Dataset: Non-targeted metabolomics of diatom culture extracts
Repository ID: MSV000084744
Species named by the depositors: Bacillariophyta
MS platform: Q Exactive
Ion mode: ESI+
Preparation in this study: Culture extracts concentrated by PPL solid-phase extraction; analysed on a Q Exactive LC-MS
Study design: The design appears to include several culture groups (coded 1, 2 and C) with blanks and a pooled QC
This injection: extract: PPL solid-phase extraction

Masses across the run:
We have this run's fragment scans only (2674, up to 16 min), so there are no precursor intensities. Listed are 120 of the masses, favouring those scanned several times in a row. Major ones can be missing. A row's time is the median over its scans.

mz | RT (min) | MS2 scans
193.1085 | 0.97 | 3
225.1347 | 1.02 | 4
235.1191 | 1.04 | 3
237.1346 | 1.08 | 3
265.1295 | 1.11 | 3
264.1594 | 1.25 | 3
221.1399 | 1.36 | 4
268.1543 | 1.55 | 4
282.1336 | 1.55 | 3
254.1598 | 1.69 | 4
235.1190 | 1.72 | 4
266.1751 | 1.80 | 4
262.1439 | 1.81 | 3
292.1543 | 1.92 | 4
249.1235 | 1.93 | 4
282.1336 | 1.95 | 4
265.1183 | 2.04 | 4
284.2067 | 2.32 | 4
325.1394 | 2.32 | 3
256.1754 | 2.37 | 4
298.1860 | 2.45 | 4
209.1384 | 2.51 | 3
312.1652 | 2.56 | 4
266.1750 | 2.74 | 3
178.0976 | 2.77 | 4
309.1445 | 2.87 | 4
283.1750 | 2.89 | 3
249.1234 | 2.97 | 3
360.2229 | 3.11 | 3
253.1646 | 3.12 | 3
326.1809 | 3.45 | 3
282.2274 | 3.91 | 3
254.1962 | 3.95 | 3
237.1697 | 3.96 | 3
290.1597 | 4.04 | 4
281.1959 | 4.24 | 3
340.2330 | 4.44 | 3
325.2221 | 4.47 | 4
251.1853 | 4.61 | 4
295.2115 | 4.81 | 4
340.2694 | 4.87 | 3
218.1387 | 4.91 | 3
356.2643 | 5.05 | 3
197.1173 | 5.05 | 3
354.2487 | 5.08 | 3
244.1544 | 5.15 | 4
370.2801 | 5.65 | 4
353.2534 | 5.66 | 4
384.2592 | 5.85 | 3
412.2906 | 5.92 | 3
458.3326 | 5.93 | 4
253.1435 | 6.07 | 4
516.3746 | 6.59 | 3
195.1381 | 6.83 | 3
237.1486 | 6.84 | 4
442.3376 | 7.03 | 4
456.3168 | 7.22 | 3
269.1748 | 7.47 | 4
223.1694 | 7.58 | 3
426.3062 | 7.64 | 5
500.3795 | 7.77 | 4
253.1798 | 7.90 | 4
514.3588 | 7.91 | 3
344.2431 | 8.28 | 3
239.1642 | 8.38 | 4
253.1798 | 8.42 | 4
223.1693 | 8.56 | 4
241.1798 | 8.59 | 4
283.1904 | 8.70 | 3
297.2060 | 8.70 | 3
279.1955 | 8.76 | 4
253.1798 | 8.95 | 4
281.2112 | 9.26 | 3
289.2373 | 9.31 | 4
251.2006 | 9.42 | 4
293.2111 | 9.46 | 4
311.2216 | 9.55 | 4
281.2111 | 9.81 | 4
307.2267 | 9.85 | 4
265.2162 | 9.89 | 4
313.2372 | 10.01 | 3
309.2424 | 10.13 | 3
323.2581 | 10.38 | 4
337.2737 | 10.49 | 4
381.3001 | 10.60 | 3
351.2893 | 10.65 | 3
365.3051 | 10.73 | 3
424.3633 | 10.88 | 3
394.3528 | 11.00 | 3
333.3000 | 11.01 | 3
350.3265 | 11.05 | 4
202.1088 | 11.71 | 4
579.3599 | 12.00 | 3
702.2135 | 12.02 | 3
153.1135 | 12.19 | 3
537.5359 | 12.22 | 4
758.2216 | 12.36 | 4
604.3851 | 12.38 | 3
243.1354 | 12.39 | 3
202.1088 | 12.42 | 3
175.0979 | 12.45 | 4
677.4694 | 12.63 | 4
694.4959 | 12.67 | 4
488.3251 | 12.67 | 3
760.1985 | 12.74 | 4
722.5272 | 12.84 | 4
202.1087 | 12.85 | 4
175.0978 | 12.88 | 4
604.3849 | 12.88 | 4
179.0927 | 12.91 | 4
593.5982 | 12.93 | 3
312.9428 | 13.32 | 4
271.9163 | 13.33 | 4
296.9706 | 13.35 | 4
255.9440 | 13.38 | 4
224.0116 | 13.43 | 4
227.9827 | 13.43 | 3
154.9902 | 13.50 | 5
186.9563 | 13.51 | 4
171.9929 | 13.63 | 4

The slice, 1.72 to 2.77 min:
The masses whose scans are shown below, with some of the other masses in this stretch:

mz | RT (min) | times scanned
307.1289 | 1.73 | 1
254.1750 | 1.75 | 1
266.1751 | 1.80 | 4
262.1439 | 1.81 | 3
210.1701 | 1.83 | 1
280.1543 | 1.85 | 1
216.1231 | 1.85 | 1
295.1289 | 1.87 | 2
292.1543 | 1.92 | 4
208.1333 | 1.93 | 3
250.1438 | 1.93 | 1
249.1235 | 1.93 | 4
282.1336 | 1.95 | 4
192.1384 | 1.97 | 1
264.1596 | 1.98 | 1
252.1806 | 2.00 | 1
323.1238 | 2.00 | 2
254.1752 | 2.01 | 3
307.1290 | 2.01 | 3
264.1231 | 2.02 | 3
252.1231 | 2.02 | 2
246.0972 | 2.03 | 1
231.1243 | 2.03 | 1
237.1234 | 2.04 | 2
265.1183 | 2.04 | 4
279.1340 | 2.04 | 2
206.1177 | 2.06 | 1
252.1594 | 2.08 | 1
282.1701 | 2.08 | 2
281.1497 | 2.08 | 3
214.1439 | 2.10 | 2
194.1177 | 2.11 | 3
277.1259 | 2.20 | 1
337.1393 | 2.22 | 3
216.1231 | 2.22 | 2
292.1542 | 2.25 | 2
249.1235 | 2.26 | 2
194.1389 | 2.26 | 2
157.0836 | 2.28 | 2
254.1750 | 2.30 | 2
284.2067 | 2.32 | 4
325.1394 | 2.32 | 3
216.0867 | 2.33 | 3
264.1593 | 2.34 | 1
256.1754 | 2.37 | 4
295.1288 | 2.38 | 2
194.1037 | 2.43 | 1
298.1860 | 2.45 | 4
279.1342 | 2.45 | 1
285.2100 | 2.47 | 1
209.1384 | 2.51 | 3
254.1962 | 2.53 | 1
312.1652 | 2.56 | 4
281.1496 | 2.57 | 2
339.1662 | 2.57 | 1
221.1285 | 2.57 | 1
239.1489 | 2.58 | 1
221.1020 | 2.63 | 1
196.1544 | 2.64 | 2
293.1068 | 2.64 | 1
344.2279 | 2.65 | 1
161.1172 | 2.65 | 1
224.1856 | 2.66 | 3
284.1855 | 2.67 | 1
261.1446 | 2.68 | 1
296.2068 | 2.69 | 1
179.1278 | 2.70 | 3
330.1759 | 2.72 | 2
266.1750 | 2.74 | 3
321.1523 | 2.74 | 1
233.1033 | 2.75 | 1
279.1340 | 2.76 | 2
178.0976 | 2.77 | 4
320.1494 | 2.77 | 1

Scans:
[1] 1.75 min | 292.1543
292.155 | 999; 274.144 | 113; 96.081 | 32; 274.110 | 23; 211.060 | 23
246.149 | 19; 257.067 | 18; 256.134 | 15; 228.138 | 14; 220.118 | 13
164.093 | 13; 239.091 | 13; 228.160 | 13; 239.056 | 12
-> C16H22NO4+; most likely C16H21NO4 as [M+H]+. No structure assigned. Estimated probability 0.87.
Candidates for C16H21NO4 [M+H]+, with the chance of each:
  O=C1CC2CC3C(=O)C4(O)N5CCCC13C4(C2)C(O)CC5 (0.10)
  something else (0.90)
Annotated peaks:
  96.081 = C6H10N+ (loss of C10H12O4)
  228.138 = C15H18NO+ (loss of CH2O2 + H2O)
  246.149 = C15H20NO2+ (loss of CH2O2)
  256.134 = C16H18NO2+ (loss of 2 H2O)
  274.144 = C16H20NO3+ (loss of H2O)
  292.155 = precursor

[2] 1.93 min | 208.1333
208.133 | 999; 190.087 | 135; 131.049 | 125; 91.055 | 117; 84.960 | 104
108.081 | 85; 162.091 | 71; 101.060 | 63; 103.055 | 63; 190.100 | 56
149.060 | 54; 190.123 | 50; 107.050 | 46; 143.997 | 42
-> Composition C12H18NO2+; not identified further. Estimated probability 1.00.
Annotated peaks:
  91.055 = C7H7+ (loss of C5H11NO2)
  101.060 = C5H9O2+ (loss of C7H9N)
  103.055 = C8H7+ (loss of C4H11NO2)
  107.050 = C7H7O+ (loss of C5H11NO)
  108.081 = C7H10N+ (loss of C5H8O2)
  131.049 = C9H7O+
  149.060 = C9H9O2+ (loss of C3H9N)
  162.091 = C10H12NO+ (loss of C2H6O)
  190.100 = C12H14O2+•
  190.123 = C12H16NO+ (loss of H2O)
  208.133 = precursor

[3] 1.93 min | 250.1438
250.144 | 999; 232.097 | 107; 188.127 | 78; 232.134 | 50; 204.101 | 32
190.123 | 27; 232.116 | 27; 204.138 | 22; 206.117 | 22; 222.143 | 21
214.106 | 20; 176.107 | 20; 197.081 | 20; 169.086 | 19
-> Ion formula probably C14H20NO3+.

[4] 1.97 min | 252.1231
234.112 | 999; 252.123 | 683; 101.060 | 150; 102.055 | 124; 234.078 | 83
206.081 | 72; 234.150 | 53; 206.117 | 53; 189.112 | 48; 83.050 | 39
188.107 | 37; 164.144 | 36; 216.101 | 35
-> C13H18NO4+; most likely C13H17NO4 as [M+H]+. No structure assigned. Estimated probability 0.90.
Annotated peaks:
  101.060 = C5H9O2+ (loss of C8H9NO2)
  102.055 = C4H8NO2+ (loss of C9H10O2)
  206.081 = C11H12NO3+ (loss of C2H6O)
  206.117 = C12H16NO2+ (loss of CH2O2)
  234.112 = C13H16NO3+ (loss of H2O)
  252.123 = precursor

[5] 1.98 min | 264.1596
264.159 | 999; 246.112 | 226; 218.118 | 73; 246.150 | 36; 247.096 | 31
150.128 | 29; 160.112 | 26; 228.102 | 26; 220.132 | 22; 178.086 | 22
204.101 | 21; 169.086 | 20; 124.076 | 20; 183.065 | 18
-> C15H22NO3+; most likely C15H21NO3 as [M+H]+. No structure assigned.

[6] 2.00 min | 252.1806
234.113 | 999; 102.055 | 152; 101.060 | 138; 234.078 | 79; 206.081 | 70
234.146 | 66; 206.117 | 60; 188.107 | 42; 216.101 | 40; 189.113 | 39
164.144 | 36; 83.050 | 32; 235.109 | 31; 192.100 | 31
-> No formula scored well. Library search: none.

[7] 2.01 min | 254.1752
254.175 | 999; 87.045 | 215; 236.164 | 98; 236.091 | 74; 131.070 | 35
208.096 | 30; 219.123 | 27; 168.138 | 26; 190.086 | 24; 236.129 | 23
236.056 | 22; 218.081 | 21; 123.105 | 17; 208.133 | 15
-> Ion formula probably C14H24NO3+.

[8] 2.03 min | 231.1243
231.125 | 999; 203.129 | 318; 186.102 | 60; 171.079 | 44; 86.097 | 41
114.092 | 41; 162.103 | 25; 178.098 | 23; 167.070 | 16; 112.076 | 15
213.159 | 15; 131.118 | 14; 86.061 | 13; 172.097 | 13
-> Neutral losses: CO to 203.129. Formula candidates: C12H15N4O+, score 0.58. The first would be C12H14N4O as [M+H]+. Assuming C12H15N4O+: assigned ions: 203.129 C11H15N4+, 178.098 C9H12N3O+, 162.103 C9H12N3+, 114.092 C6H12NO+, 112.076 C6H10NO+, 86.061 C4H8NO+. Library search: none.

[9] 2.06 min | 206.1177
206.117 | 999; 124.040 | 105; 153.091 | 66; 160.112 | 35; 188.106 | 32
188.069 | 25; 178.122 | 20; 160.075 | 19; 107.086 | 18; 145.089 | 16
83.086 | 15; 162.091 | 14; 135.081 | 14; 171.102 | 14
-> C12H16NO2+; most likely C12H15NO2 as [M+H]+. No structure assigned. Estimated probability 0.77.
Annotated peaks:
  83.086 = C6H11+ (loss of C6H5NO2)
  107.086 = C8H11+ (loss of C4H5NO2)
  124.040 = C6H6NO2+ (loss of C6H10)
  135.081 = C9H11O+ (loss of C3H5NO)
  145.089 = C10H11N+•
  153.091 = C9H13O2+ (loss of C3H3N)
  160.075 = C10H10NO+ (loss of C2H6O)
  160.112 = C11H14N+ (loss of CH2O2)
  162.091 = C10H12NO+ (loss of C2H4O)
  178.122 = C11H16NO+ (loss of CO)
  206.117 = precursor

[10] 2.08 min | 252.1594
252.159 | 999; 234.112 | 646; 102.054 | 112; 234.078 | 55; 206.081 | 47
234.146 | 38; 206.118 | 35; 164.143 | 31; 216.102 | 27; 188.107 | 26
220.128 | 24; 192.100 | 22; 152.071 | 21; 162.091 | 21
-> Ion formula probably C14H22NO3+.

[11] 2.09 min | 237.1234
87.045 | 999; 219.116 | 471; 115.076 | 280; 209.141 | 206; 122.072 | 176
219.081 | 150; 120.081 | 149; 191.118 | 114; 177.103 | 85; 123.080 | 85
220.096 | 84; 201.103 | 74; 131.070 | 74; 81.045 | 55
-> Neutral losses: CH2O2 to 191.118. By mass alone: 131.070 C6H11O3+, 120.081 C8H10N+, 115.076 C6H11O2+, 87.045 C4H7O2+, 81.045 C4H5N2+. No formula scored well. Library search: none.

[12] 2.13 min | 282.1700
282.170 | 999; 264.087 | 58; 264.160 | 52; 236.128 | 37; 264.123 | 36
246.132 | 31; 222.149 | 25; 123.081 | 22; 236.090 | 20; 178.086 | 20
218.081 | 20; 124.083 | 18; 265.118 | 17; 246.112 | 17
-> C15H24NO4+; most likely C15H23NO4 as [M+H]+. No structure assigned.

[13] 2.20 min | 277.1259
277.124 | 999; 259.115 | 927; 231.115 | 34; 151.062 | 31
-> Neutral losses: H2O to 259.115. Formula candidates: C16H21O2S+, score 0.52; C10H22NaO7+, score 0.17. The first would be C16H20O2S as [M+H]+. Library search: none.

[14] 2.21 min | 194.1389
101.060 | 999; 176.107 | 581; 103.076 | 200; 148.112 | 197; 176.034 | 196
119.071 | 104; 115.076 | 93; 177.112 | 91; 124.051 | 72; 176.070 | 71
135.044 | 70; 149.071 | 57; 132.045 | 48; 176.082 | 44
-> C8H20NO4+; most likely C8H16O4 as [M+NH4]+. No structure assigned. Estimated probability 0.86.
Annotated peaks:
  101.060 = C5H9O2+
  103.076 = C5H11O2+ (loss of C3H9NO2)
  115.076 = C6H11O2+
  119.071 = C5H11O3+ (loss of C3H9NO)

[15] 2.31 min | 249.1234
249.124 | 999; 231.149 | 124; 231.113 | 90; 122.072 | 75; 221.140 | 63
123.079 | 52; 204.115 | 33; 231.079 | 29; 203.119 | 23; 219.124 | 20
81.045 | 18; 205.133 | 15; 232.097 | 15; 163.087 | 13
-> Ion formula probably C13H17N2O3+. A better scan would help confirm this.

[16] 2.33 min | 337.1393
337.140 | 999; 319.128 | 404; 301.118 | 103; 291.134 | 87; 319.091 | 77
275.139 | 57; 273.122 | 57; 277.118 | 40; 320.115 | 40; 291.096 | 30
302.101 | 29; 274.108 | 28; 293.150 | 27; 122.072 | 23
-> Composition C16H21N2O6+; not identified further. A better scan would help confirm this.

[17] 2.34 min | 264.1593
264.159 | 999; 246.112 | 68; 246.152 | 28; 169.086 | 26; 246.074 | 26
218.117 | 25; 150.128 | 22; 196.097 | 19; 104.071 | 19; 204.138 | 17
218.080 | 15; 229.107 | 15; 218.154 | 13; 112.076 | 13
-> C15H22NO3+; most likely C15H21NO3 as [M+H]+. No structure assigned.

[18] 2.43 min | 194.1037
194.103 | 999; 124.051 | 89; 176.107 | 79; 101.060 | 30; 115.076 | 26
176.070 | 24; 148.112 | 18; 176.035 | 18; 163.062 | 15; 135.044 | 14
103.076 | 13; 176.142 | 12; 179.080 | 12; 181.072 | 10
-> Ion formula probably C8H12N5O+.

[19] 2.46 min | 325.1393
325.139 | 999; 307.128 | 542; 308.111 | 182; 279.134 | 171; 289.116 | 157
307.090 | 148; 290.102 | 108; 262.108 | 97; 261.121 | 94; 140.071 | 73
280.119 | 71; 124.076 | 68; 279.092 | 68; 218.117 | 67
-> Ion formula probably C15H21N2O6+. This spectrum alone may not be enough to confirm it.

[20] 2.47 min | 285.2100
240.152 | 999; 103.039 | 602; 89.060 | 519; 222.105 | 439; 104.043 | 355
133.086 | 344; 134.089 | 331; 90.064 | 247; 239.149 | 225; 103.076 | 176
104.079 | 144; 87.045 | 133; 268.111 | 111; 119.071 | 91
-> Composition C12H30NO6+; not identified further. The selected precursor is its M+1 isotope peak.

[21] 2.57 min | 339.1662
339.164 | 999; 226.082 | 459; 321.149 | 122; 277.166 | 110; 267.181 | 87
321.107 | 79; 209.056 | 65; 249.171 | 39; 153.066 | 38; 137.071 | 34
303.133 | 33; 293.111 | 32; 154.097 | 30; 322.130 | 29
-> By mass alone: 153.066 C7H9N2O2+. Formula candidates: C15H23N4O5+, score 0.30. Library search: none.

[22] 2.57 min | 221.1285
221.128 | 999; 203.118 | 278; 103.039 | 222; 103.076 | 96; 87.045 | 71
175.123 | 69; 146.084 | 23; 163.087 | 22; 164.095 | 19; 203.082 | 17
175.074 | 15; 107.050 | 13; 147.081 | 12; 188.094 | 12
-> Ion formula probably C12H17N2O2+. This spectrum alone may not be enough to confirm it. Estimated probability 0.84.
Annotated peaks:
  87.045 = C4H7O2+ (loss of C8H10N2)
  103.076 = C5H11O2+ (loss of C7H6N2)
  107.050 = C7H7O+ (loss of C5H10N2O)
  147.081 = C10H11O+ (loss of C2H6N2O)
  163.087 = C9H11N2O+ (loss of C3H6O)
  175.123 = C11H15N2+ (loss of CH2O2)
  203.118 = C12H15N2O+ (loss of H2O)
  221.128 = precursor

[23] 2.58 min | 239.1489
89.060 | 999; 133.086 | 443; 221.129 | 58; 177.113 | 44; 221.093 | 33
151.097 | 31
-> Likely pentaethylene glycol, OCCOCCOCCOCCOCCO (C10H22O6, [M+H]+). Estimated probability 0.82.
Candidates for C10H22O6 [M+H]+, with the chance of each:
  pentaethylene glycol, OCCOCCOCCOCCOCCO (0.82)
  something else (0.18)
Annotated peaks:
  89.060 = C4H9O2+ from *CCOCCO
  133.086 = C6H13O3+ from *CCOCCOCCO
  177.113 = C8H17O4+ from *CCOCCOCCOCCO

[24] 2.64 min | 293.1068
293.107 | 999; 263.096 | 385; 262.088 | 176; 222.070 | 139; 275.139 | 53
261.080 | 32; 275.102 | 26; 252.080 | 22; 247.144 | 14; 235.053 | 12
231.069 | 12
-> Neutral losses: CH2O to 263.096. Formula candidates: C13H17N4O2S+, score 0.32. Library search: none.

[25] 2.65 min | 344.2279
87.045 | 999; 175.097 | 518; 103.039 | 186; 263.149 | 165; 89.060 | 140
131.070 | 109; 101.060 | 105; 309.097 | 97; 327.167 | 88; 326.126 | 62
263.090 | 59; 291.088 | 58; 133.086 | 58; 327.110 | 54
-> Tentatively heptaethylene glycol, OCCOCCOCCOCCOCCOCCOCCO (C14H30O8, [M+NH4]+). Estimated probability 0.66.
Candidates for C14H30O8 [M+NH4]+, with the chance of each:
  heptaethylene glycol, OCCOCCOCCOCCOCCOCCOCCO (0.66)
  something else (0.34)
Annotated peaks:
  87.045 = C4H7O2+
  89.060 = C4H9O2+
  101.060 = C5H9O2+
  103.039 = C4H7O3+
  131.070 = C6H11O3+
  133.086 = C6H13O3+
  175.097 = C8H15O4+
  263.149 = C12H23O6+

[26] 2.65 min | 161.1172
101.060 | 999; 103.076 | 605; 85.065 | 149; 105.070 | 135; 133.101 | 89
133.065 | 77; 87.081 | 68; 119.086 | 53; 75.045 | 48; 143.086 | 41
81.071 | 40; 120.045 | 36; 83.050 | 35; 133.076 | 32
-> C8H17O3+; most likely C8H16O3 as [M+H]+. No structure assigned. Estimated probability 0.87.
Annotated peaks:
  75.045 = C3H7O2+ (loss of C5H10O)
  85.065 = C5H9O+ (loss of C3H8O2)
  87.081 = C5H11O+ (loss of C3H6O2)
  101.060 = C5H9O2+ (loss of C3H8O)
  103.076 = C5H11O2+ (loss of C3H6O)

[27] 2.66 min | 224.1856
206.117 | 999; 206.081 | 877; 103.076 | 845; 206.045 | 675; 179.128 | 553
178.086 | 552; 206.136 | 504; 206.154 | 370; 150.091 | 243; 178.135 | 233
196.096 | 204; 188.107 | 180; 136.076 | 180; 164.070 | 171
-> Ion formula probably C10H26NO4+. This spectrum alone may not be enough to confirm it.

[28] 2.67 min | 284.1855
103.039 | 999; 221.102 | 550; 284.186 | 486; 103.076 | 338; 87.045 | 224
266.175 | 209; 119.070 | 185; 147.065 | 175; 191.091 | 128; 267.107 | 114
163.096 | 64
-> Composition C15H26NO4+; not identified further. Estimated probability 0.91.
Annotated peaks:
  87.045 = C4H7O2+ (loss of C11H19NO2)
  103.039 = C4H7O3+ (loss of C11H19NO)
  103.076 = C5H11O2+ (loss of C10H15NO2)
  119.070 = C5H11O3+ (loss of C10H15NO)
  147.065 = C6H11O4+ (loss of C9H15N)
  163.096 = C7H15O4+ (loss of C8H11N)
  266.175 = C15H24NO3+ (loss of H2O)
  284.186 = precursor

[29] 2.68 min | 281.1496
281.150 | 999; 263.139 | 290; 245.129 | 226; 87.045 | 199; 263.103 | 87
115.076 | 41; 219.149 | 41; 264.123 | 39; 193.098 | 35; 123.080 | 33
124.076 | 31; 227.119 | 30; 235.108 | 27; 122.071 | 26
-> Composition C14H21N2O4+; not identified further. Estimated probability 0.91.
Annotated peaks:
  87.045 = C4H7O2+ (loss of C10H14N2O2)
  115.076 = C6H11O2+ (loss of C8H10N2O2)
  124.076 = C7H10NO+ (loss of C7H11NO3)
  193.098 = C10H13N2O2+ (loss of C4H8O2)
  219.149 = C13H19N2O+ (loss of CH2O3)
  227.119 = C14H15N2O+ (loss of 3 H2O)
  235.108 = C12H15N2O3+ (loss of C2H6O)
  245.129 = C14H17N2O2+ (loss of 2 H2O)
  263.139 = C14H19N2O3+ (loss of H2O)
  264.123 = C14H18NO4+ (loss of NH3)
  281.150 = precursor

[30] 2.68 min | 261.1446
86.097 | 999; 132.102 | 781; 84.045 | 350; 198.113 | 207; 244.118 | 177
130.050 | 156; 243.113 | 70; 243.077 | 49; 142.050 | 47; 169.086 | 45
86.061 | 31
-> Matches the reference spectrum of gamma-Glutamylleucine. Formula C11H20N2O5, ion [M+H]+, structure C(N)(CCC(=O)NC(CC(C)C)C(=O)O)C(=O)O. No standard was run, so an isomer is possible.
Annotated peaks:
  84.045 = C4H6NO+ (loss of C7H15NO4)
  86.061 = C4H8NO+ (loss of C7H13NO4)
  86.097 = C5H12N+ (loss of C6H9NO5)
  130.050 = C5H8NO3+ (loss of C6H13NO2)
  132.102 = C6H14NO2+ (loss of C5H7NO3)
  142.050 = C6H8NO3+ (loss of C5H13NO2)
  169.086 = C9H13O3+ (loss of C2H8N2O2)
  198.113 = C10H16NO3+ (loss of CH5NO2)
  244.118 = C11H18NO5+ (loss of NH3)

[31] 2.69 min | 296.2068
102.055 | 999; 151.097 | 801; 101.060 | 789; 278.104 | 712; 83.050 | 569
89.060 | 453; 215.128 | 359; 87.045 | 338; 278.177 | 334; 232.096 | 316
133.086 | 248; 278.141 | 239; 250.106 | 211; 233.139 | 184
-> Formula candidates: C13H30NO6+, score 0.57. Assuming C13H30NO6+: fragments: 233.139 C11H21O5+, 215.128 C11H19O4+, 151.097 C6H15O4+, 133.086 C6H13O3+, 101.060 C5H9O2+, 89.060 C4H9O2+, 87.045 C4H7O2+, 83.050 C5H7O+. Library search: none.

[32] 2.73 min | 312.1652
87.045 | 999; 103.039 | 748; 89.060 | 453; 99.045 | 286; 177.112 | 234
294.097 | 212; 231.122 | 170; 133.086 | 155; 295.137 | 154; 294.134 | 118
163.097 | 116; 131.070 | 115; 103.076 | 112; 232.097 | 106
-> C12H26NO8+; most likely C12H22O8 as [M+NH4]+. No structure assigned. Estimated probability 0.96. Likely class: Carboxylic acids and derivatives.
Candidates for C12H22O8 [M+NH4]+, with the chance of each:
  COC(=O)CCOCCOCCOCCOCC(=O)O (0.10)
  something else (0.90)
Annotated peaks:
  87.045 = C4H7O2+
  89.060 = C4H9O2+
  99.045 = C5H7O2+
  103.039 = C4H7O3+
  103.076 = C5H11O2+
  131.070 = C6H11O3+ (loss of C6H15NO5)
  133.086 = C6H13O3+ (loss of C6H13NO5)
  163.097 = C7H15O4+ (loss of C5H11NO4)
  177.112 = C8H17O4+ (loss of C4H9NO4)

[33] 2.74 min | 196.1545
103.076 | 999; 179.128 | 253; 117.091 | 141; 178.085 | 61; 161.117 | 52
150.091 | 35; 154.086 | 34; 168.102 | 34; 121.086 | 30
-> C8H22NO4+; most likely C8H18O4 as [M+NH4]+. No structure assigned. Estimated probability 0.98. Likely class: Organooxygen compounds.
Candidates for C8H18O4 [M+NH4]+, with the chance of each:
  2-(2-(2-ethoxyethoxy)ethoxy)ethanol, COCCOCCOCCOC (0.08)
  3-[3-(2-hydroxyethoxy)propoxy]propan-1-ol, OCCCOCCCOCCO (0.03)
  1-[1-(2-hydroxyethoxy)propan-2-yloxy]propan-2-ol, CC(O)COC(C)COCCO (in silico) (0.03)
  something else (0.86)
Annotated peaks:
  103.076 = C5H11O2+
  117.091 = C6H13O2+
  161.117 = C8H17O3+ (loss of H2O + NH3)
  179.128 = C8H19O4+ (loss of NH3)

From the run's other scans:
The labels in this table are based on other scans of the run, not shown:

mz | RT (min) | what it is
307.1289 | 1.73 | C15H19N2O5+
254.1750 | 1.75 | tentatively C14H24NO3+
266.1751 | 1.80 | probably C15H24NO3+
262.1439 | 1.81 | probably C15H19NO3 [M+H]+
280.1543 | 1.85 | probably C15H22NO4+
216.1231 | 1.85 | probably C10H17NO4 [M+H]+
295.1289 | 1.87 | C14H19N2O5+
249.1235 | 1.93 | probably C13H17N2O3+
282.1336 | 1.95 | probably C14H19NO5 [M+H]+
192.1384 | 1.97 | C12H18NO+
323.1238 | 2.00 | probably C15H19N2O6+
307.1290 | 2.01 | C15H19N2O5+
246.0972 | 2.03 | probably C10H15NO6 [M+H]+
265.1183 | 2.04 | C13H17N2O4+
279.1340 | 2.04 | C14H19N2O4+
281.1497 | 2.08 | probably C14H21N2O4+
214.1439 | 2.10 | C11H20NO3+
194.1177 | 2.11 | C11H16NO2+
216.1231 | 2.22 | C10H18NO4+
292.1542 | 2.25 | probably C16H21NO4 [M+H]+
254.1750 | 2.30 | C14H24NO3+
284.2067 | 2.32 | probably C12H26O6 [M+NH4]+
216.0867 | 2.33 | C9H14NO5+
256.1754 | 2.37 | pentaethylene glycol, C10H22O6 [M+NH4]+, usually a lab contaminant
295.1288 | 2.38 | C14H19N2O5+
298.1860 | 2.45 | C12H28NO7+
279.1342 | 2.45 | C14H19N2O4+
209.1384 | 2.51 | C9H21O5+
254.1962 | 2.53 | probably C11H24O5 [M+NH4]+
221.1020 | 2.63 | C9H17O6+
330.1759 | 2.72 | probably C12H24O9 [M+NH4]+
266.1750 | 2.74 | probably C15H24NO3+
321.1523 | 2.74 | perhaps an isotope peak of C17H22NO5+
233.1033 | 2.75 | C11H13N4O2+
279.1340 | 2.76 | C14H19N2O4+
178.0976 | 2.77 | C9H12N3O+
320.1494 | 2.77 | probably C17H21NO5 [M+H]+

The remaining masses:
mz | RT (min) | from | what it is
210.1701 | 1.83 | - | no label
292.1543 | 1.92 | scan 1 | probably C16H21NO4 [M+H]+
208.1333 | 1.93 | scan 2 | C12H18NO2+
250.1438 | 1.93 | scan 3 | tentatively C14H20NO3+
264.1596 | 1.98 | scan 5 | probably C15H21NO3 [M+H]+
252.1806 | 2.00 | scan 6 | no label
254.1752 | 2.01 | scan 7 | tentatively C14H24NO3+
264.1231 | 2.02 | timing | probably [M+H-H2O]+ of the molecule that gives 282.1336 (C14H19NO5)
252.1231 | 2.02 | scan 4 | probably C13H17NO4 [M+H]+
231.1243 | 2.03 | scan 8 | no label
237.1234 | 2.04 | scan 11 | no label
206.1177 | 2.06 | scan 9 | probably C12H15NO2 [M+H]+
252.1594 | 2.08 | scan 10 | tentatively C14H22NO3+
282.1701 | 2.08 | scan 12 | probably C15H23NO4 [M+H]+
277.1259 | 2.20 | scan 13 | no label
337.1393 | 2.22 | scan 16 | probably C16H21N2O6+
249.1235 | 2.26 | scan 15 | tentatively C13H17N2O3+
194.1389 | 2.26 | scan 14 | probably C8H16O4 [M+NH4]+
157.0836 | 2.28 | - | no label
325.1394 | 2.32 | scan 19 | tentatively C15H21N2O6+
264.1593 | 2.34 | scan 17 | probably C15H21NO3 [M+H]+
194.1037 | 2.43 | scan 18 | tentatively C8H12N5O+
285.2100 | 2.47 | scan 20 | perhaps an isotope peak of C12H30NO6+
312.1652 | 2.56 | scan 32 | probably C12H22O8 [M+NH4]+
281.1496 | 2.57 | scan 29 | C14H21N2O4+
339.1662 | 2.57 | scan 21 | no label
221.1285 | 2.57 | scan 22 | tentatively C12H17N2O2+
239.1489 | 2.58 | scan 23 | likely pentaethylene glycol, C10H22O6 [M+H]+, usually a lab contaminant
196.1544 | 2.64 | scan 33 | probably C8H18O4 [M+NH4]+
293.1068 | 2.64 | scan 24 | no label
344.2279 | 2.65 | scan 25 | tentatively heptaethylene glycol, C14H30O8 [M+NH4]+, usually a lab contaminant
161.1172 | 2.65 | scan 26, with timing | probably [M+H-H2O]+ of the molecule that gives 196.1544 (C8H18O4)
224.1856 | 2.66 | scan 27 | tentatively C10H26NO4+
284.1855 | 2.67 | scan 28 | C15H26NO4+
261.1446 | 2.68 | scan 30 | putatively gamma-Glutamylleucine or an isomer, C11H20N2O5 [M+H]+
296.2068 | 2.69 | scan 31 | no label
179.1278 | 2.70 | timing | probably [M+H]+ of the molecule that gives 196.1544 (C8H18O4)

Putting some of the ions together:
- At 1.95 min, 2 masses probably come from one molecule, C14H19NO5: 282.1336 [M+H]+ and 264.1231 [M+H-H2O]+.
- At 2.64 min, 3 masses probably come from one molecule, C8H18O4: 196.1544 [M+NH4]+, 179.1278 [M+H]+ and 161.1172 [M+H-H2O]+.